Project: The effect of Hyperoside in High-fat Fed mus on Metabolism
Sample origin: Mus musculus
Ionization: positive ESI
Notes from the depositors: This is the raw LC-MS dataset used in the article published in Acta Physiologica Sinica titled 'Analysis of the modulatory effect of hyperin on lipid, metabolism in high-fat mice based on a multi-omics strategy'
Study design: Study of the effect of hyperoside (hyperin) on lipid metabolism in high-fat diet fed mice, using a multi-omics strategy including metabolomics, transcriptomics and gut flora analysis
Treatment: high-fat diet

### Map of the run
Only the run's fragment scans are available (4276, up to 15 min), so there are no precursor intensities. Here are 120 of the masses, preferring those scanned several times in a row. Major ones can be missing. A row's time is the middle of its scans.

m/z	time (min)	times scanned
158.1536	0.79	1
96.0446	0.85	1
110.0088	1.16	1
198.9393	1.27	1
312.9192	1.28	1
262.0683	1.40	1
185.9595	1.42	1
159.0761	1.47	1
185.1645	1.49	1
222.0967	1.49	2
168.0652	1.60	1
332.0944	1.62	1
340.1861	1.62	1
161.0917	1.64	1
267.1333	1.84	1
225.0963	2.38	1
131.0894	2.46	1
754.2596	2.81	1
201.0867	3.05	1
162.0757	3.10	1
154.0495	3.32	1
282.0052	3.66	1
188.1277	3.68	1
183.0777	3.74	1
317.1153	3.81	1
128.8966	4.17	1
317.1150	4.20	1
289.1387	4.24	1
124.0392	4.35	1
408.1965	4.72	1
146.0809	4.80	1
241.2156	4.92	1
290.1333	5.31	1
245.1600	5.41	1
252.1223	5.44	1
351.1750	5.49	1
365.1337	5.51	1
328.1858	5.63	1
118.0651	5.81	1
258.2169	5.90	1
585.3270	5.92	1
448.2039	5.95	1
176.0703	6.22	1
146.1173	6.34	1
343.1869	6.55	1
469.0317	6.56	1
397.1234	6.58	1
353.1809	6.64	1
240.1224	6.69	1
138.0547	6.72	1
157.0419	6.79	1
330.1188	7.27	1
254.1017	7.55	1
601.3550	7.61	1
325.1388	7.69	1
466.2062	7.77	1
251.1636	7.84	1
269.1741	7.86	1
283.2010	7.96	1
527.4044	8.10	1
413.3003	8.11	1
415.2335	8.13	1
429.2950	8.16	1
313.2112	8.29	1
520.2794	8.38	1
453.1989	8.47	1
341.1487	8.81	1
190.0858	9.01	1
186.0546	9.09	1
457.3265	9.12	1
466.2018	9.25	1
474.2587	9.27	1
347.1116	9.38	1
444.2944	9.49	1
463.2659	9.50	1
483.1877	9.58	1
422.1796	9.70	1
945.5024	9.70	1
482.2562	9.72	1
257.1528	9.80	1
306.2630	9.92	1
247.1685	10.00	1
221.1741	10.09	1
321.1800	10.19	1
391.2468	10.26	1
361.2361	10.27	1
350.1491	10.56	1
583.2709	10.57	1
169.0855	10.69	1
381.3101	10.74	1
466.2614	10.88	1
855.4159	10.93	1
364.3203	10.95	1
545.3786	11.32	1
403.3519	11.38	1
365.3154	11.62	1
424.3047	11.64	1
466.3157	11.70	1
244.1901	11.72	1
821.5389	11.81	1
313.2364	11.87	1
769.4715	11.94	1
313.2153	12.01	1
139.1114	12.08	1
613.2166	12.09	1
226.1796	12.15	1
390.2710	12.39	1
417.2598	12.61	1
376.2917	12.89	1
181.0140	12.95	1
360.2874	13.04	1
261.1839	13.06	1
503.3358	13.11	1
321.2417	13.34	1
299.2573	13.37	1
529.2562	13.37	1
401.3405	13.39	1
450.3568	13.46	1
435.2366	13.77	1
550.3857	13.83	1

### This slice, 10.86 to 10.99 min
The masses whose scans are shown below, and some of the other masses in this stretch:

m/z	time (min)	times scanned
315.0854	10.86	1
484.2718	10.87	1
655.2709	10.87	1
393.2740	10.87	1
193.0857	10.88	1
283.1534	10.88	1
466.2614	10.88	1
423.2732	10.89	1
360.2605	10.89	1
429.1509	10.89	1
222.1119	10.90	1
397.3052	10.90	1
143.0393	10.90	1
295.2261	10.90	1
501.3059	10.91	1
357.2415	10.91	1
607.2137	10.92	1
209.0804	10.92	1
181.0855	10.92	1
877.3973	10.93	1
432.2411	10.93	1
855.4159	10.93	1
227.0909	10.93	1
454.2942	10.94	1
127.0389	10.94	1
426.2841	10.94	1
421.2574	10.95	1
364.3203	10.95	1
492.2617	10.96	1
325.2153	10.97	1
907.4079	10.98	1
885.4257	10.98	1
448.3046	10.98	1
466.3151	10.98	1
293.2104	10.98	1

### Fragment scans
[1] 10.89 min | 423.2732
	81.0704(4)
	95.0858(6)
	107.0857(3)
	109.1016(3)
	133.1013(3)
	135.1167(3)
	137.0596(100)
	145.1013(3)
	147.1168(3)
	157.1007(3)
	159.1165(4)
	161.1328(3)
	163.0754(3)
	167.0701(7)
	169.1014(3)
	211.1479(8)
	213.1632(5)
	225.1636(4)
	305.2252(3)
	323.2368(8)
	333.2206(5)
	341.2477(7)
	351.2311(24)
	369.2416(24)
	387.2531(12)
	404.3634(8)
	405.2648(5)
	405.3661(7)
Composition C24H39O6+; not identified further.
Peaks:
  81.0704 C6H9+
  95.0858 C7H11+
  137.0596 C8H9O2+
  167.0701 C9H11O3+
  211.1479 C16H19+
  213.1632 C16H21+
  323.2368 C23H31O+
  333.2206 C24H29O+
  341.2477 C23H33O2+
  351.2311 C24H31O2+
  369.2416 C24H33O3+
  387.2531 C24H35O4+

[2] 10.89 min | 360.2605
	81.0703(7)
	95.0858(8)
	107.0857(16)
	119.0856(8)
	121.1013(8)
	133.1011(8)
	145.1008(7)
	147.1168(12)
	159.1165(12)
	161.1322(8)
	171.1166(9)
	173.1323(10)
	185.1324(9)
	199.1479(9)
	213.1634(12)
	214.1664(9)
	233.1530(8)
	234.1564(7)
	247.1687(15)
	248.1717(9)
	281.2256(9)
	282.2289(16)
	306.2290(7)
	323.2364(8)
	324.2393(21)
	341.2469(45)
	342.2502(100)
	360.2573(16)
Precursor loses H2O to 342.2502, 2 H2O to 324.2393. Low-mass fragments fit 161.1322 C12H17+, 159.1165 C12H15+, 147.1168 C11H15+, 145.1008 C11H13+, 133.1011 C10H13+, 121.1013 C9H13+, 119.0856 C9H11+, 107.0857 C8H11+, 95.0858 C7H11+, 81.0703 C6H9+.

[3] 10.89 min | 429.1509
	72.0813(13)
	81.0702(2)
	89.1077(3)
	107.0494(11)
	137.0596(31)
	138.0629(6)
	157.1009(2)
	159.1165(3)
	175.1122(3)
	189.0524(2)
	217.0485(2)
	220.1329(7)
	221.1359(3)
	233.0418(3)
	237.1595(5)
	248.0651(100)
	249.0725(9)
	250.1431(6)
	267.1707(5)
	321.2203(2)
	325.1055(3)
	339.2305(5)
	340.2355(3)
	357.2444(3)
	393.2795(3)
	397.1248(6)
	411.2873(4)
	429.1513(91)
Likely formula C21H26O8 ([M+Na]+, ion C21H26NaO8+).
Peaks:
  107.0494 C7H7O+
  137.0596 C8H9O2+
  248.0651 C11H13NaO5+•
  249.0725 C11H14NaO5+
  397.1248 C20H22NaO7+
  429.1513 precursor

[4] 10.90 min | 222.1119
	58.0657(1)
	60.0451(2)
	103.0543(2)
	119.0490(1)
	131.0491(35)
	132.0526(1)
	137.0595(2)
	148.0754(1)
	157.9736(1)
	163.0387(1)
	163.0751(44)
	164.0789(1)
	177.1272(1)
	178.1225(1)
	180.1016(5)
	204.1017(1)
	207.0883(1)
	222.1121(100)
Tentatively N-[3-(4-hydroxy-3-methoxyphenyl)prop-2-enyl]acetamide, COc1cc(C=CCNC(C)=O)ccc1O or a related isomer (C12H15NO3, [M+H]+).
Peaks:
  60.0451 C2H6NO+
  131.0491 C9H7O+
  137.0595 C8H9O2+
  163.0751 C10H11O2+
  180.1016 C10H14NO2+
  222.1121 precursor
Structure candidates for C12H15NO3 [M+H]+, most likely first:
  N-[3-(4-hydroxy-3-methoxyphenyl)prop-2-enyl]acetamide, COc1cc(C=CCNC(C)=O)ccc1O: 0.39
  none of these: 0.61

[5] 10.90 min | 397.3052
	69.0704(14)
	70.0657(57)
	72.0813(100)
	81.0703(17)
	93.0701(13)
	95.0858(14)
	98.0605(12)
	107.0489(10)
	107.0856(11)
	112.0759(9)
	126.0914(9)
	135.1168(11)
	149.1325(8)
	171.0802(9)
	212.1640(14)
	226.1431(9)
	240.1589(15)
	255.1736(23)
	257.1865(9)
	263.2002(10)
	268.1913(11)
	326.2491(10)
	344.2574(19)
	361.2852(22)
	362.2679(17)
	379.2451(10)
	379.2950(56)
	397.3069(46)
Likely formula C22H40N2O4 ([M+H]+, ion C22H41N2O4+).
Peaks:
  69.0704 C5H9+
  70.0657 C4H8N+
  72.0813 C4H10N+
  81.0703 C6H9+
  93.0701 C7H9+
  95.0858 C7H11+
  98.0605 C5H8NO+
  107.0489 C7H7O+
  107.0856 C8H11+
  112.0759 C6H10NO+
  126.0914 C7H12NO+
  135.1168 C10H15+
  149.1325 C11H17+
  171.0802 C12H11O+
  212.1640 C12H22NO2+
  226.1431 C12H20NO3+
  240.1589 C13H22NO3+
  257.1865 C13H25N2O3+
  263.2002 C17H27O2+
  268.1913 C15H26NO3+
  344.2574 C22H34NO2+
  361.2852 C22H37N2O2+
  362.2679 C22H36NO3+
  379.2950 C22H39N2O3+
  397.3069 precursor

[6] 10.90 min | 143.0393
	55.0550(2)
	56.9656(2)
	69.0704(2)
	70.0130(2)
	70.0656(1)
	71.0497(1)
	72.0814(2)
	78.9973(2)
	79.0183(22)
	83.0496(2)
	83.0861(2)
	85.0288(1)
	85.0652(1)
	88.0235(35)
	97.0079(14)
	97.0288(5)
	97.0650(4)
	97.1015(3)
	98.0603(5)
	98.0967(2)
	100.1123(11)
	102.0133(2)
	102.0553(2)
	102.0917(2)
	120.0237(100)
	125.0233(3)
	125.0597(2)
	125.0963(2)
Low-mass fragments fit 98.0603 C5H8NO+.

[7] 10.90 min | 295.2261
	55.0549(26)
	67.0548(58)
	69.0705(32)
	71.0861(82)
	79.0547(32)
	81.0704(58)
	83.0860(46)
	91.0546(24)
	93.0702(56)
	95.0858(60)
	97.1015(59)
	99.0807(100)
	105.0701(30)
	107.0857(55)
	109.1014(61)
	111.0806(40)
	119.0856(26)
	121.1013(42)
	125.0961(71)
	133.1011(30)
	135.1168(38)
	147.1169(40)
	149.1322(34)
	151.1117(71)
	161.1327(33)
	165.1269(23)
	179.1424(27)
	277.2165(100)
Likely formula C18H30O3 ([M+H]+, ion C18H31O3+). Likely class: Fatty Acyls.
Peaks:
  55.0549 C4H7+
  67.0548 C5H7+
  69.0705 C5H9+
  71.0861 C5H11+
  79.0547 C6H7+
  81.0704 C6H9+
  83.0860 C6H11+
  91.0546 C7H7+
  93.0702 C7H9+
  95.0858 C7H11+
  97.1015 C7H13+
  99.0807 C6H11O+
  105.0701 C8H9+
  107.0857 C8H11+
  109.1014 C8H13+
  111.0806 C7H11O+
  119.0856 C9H11+
  121.1013 C9H13+
  125.0961 C8H13O+
  133.1011 C10H13+
  135.1168 C10H15+
  147.1169 C11H15+
  149.1322 C11H17+
  151.1117 C10H15O+
  161.1327 C12H17+
  165.1269 C11H17O+
  179.1424 C12H19O+
  277.2165 C18H29O2+

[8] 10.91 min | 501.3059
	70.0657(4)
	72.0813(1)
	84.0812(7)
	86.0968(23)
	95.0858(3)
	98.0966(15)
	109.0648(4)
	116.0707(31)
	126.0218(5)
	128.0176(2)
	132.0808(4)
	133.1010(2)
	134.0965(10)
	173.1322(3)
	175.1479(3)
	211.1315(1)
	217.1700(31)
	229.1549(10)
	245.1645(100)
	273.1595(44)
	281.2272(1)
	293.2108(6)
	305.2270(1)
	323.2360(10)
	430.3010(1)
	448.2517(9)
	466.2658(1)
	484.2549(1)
Low-mass fragments fit 134.0965 C9H12N+, 116.0707 C5H10NO2+, 98.0966 C6H12N+, 86.0968 C5H12N+, 84.0812 C5H10N+. Commonly read as 86.0968 (leucine or isoleucine immonium), though other structures fit. Ranked ion formulas (unconfirmed): C27H41N4O5+ 0.25.

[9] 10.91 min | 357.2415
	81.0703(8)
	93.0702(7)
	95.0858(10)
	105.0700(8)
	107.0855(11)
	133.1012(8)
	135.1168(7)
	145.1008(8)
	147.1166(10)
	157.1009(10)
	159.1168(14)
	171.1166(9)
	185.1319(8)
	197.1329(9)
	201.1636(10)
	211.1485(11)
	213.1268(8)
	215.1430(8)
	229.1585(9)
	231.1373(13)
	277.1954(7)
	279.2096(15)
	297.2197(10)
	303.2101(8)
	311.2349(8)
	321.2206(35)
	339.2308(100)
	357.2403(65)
Composition C23H33O3+; not identified further.

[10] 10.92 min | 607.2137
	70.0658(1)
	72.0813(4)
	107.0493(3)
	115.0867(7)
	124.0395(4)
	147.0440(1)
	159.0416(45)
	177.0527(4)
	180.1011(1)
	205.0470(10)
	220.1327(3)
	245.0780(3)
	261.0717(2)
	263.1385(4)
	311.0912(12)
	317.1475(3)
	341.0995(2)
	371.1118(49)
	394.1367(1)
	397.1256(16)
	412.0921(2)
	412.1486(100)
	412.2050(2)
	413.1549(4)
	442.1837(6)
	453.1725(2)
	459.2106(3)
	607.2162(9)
Ion formula probably C31H36NaO11+.
Peaks:
  159.0416 C8H8NaO2+
  205.0470 C9H10NaO4+
  311.0912 C18H15O5+
  371.1118 C20H19O7+
  397.1256 C20H22NaO7+
  412.1486 C21H25NaO7+•
  607.2162 precursor
Structure candidates for C31H36O11 [M+Na]+, most likely first:
  Hedyotol C, COc1cc(C(O)C(CO)Oc2c(OC)cc(C3OCC4C(c5ccc(O)c(OC)c5)OCC34)cc2OC)ccc1O: 0.14
  buddlenol B, COc1cc(C(O)C(CO)Oc2c(OC)cc(C3Oc4c(OC)cc(C=CCO)cc4C3CO)cc2OC)ccc1O: 0.07
  COc1cc(C2OCC3C(c4cc(OC)c(OC(CO)C(O)c5cccc(O)c5OC)c(OC)c4)OCC23)ccc1O: 0.04
  none of these: 0.75

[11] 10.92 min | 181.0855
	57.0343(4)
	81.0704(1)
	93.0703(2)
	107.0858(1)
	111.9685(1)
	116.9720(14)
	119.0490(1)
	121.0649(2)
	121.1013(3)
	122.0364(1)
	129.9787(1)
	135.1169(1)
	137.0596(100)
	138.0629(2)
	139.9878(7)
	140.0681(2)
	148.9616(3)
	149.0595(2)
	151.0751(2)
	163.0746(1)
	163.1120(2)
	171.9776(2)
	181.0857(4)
Likely formula C10H12O3 ([M+H]+, ion C10H13O3+). Likely class: Phenols.
Peaks:
  137.0596 C8H9O2+
  181.0857 precursor
Structure candidates for C10H12O3 [M+H]+, most likely first:
  COc1cc(CCC=O)ccc1O: 0.11
  none of these: 0.89

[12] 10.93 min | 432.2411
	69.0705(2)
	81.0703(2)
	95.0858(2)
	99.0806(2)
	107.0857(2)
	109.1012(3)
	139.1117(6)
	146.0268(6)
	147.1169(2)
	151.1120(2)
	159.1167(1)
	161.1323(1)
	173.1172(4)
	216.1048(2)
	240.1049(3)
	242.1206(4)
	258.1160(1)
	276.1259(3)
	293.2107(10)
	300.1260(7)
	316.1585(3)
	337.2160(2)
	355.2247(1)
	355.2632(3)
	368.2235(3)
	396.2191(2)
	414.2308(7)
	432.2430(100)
Likely formula C21H37NO6S ([M+H]+, ion C21H38NO6S+).
Peaks:
  69.0705 C5H9+
  81.0703 C6H9+
  95.0858 C7H11+
  99.0806 C6H11O+
  107.0857 C8H11+
  109.1012 C8H13+
  139.1117 C9H15O+
  146.0268 C5H8NO2S+
  147.1169 C11H15+
  151.1120 C10H15O+
  159.1167 C12H15+
  161.1323 C12H17+
  173.1172 C9H17O3+
  216.1048 C10H18NO2S+
  240.1049 C12H18NO2S+
  242.1206 C12H20NO2S+
  258.1160 C12H20NO3S+
  276.1259 C12H22NO4S+
  293.2107 C18H29O3+
  300.1260 C14H22NO4S+
  316.1585 C15H26NO4S+
  396.2191 C21H34NO4S+
  414.2308 C21H36NO5S+
  432.2430 precursor

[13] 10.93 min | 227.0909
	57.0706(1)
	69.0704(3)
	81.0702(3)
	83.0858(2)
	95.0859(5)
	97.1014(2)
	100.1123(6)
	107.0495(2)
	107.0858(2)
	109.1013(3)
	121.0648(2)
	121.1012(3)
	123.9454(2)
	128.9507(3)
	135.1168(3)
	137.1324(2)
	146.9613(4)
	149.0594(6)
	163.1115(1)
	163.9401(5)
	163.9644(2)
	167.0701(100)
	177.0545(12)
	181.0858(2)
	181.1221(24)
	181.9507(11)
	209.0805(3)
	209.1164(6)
Composition C11H15O5+; not identified further. This ion alone may not settle the call.
Peaks:
  95.0859 C7H11+
  149.0594 C9H9O2+
  167.0701 C9H11O3+
  177.0545 C10H9O3+

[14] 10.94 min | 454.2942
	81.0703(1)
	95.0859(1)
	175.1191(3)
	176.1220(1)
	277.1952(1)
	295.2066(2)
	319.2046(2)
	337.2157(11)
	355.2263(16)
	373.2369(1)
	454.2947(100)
Ion formula probably C28H40NO4+.
Peaks:
  81.0703 C6H9+
  277.1952 C21H25+
  319.2046 C23H27O+
  337.2157 C23H29O2+
  355.2263 C23H31O3+
  373.2369 C23H33O4+
  454.2947 precursor

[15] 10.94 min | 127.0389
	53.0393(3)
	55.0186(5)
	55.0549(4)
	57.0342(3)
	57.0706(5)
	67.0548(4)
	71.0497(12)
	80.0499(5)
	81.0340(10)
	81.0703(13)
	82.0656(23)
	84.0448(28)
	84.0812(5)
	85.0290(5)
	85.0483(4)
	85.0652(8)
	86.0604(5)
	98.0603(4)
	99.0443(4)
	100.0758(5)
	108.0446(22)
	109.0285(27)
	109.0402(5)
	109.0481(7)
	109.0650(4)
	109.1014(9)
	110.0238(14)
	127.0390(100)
Precursor loses H2O to 109.0285, CO to 99.0443, C2H2O to 85.0290, CH2O2 to 81.0340. Low-mass fragments fit 109.0285 C6H5O2+, 99.0443 C5H7O2+.

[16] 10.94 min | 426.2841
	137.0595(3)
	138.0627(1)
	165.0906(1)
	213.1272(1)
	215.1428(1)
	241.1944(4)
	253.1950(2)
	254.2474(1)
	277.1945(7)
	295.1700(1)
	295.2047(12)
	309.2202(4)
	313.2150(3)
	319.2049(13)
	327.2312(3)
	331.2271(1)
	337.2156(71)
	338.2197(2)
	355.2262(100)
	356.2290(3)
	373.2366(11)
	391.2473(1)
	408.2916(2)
Likely formula C23H36O6 ([M+NH4]+, ion C23H40NO6+). Likely class: Steroids and steroid derivatives.
Peaks:
  277.1945 C21H25+
  295.2047 C21H27O+
  337.2156 C23H29O2+
  355.2262 C23H31O3+
  373.2366 C23H33O4+

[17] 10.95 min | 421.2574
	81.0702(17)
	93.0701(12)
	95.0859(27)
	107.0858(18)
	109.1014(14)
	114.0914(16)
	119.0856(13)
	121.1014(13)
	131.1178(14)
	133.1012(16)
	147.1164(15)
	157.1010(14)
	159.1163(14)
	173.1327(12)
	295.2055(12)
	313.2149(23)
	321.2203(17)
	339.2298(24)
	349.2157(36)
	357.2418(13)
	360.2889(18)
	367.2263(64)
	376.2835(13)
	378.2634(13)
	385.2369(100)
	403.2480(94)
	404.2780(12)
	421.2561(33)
Composition C24H37O6+; not identified further. Likely class: Steroids and steroid derivatives.
Peaks:
  81.0702 C6H9+
  93.0701 C7H9+
  95.0859 C7H11+
  107.0858 C8H11+
  109.1014 C8H13+
  119.0856 C9H11+
  121.1014 C9H13+
  133.1012 C10H13+
  147.1164 C11H15+
  157.1010 C12H13+
  159.1163 C12H15+
  173.1327 C13H17+
  295.2055 C21H27O+
  321.2203 C23H29O+
  349.2157 C24H29O2+
  357.2418 C23H33O3+
  367.2263 C24H31O3+
  385.2369 C24H33O4+
  403.2480 C24H35O5+
  421.2561 precursor

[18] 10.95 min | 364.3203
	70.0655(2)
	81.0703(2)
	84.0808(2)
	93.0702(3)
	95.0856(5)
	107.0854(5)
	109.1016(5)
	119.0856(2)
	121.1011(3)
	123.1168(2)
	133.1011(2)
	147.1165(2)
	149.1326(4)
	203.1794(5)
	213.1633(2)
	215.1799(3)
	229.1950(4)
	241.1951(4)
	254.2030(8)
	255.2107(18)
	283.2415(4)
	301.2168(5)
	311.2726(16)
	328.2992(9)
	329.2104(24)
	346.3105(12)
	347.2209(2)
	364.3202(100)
Composition C23H42NO2+; not identified further. Likely class: Steroids and steroid derivatives.
Peaks:
  70.0655 C4H8N+
  81.0703 C6H9+
  84.0808 C5H10N+
  93.0702 C7H9+
  95.0856 C7H11+
  107.0854 C8H11+
  109.1016 C8H13+
  119.0856 C9H11+
  121.1011 C9H13+
  123.1168 C9H15+
  133.1011 C10H13+
  147.1165 C11H15+
  149.1326 C11H17+
  203.1794 C15H23+
  283.2415 C21H31+
  311.2726 C23H35+
  328.2992 C23H38N+
  346.3105 C23H40NO+
  364.3202 precursor

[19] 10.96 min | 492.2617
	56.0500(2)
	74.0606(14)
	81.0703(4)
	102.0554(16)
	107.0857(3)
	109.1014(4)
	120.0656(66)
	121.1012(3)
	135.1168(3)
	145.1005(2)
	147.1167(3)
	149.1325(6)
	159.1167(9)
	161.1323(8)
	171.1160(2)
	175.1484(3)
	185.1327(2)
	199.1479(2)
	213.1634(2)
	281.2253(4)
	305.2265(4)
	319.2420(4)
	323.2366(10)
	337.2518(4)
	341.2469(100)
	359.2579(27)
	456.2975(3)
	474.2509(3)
Low-mass fragments fit 161.1323 C12H17+, 159.1167 C12H15+, 149.1325 C11H17+, 120.0656 C4H10NO3+, 102.0554 C4H8NO2+.

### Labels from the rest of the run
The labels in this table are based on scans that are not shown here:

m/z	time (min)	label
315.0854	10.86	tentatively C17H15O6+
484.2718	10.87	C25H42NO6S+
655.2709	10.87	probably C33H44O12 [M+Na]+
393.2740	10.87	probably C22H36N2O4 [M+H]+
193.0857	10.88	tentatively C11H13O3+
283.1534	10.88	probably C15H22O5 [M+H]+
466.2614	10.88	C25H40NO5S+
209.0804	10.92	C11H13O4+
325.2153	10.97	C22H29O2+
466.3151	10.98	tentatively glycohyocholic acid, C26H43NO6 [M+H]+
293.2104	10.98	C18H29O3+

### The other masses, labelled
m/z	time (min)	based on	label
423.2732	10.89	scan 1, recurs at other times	C24H39O6+ (perhaps background, or a peak's tail)
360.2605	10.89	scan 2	unknown
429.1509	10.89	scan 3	probably C21H26O8 [M+Na]+
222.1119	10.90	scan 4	tentatively N-[3-(4-hydroxy-3-methoxyphenyl)prop-2-enyl]acetamide or an isomer, C12H15NO3 [M+H]+
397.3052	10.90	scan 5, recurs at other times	probably C22H40N2O4 [M+H]+ (perhaps background, or a peak's tail)
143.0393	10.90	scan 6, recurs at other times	unknown (perhaps background, or a peak's tail)
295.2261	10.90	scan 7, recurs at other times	probably C18H30O3 [M+H]+ (perhaps background, or a peak's tail)
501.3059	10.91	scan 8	unknown
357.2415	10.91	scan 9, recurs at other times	probably C23H33O3+ (perhaps background, or a peak's tail)
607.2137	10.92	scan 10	tentatively C31H36NaO11+
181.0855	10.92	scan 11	probably C10H12O3 [M+H]+
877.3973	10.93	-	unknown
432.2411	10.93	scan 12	probably C21H37NO6S [M+H]+
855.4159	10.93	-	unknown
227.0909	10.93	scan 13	probably C11H15O5+
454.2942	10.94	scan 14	tentatively C28H40NO4+
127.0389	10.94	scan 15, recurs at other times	unknown (perhaps background, or a peak's tail)
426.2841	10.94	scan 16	probably C23H36O6 [M+NH4]+
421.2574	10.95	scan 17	C24H37O6+
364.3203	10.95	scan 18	C23H42NO2+
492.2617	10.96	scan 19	unknown
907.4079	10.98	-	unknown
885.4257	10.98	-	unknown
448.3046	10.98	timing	probably [M+H-H2O]+ of the molecule that gives 466.3151 (tentatively glycohyocholic acid)

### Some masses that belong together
- At 10.98 min, 2 masses probably come from one molecule, tentatively glycohyocholic acid (C26H43NO6): 466.3151 [M+H]+ and 448.3046 [M+H-H2O]+.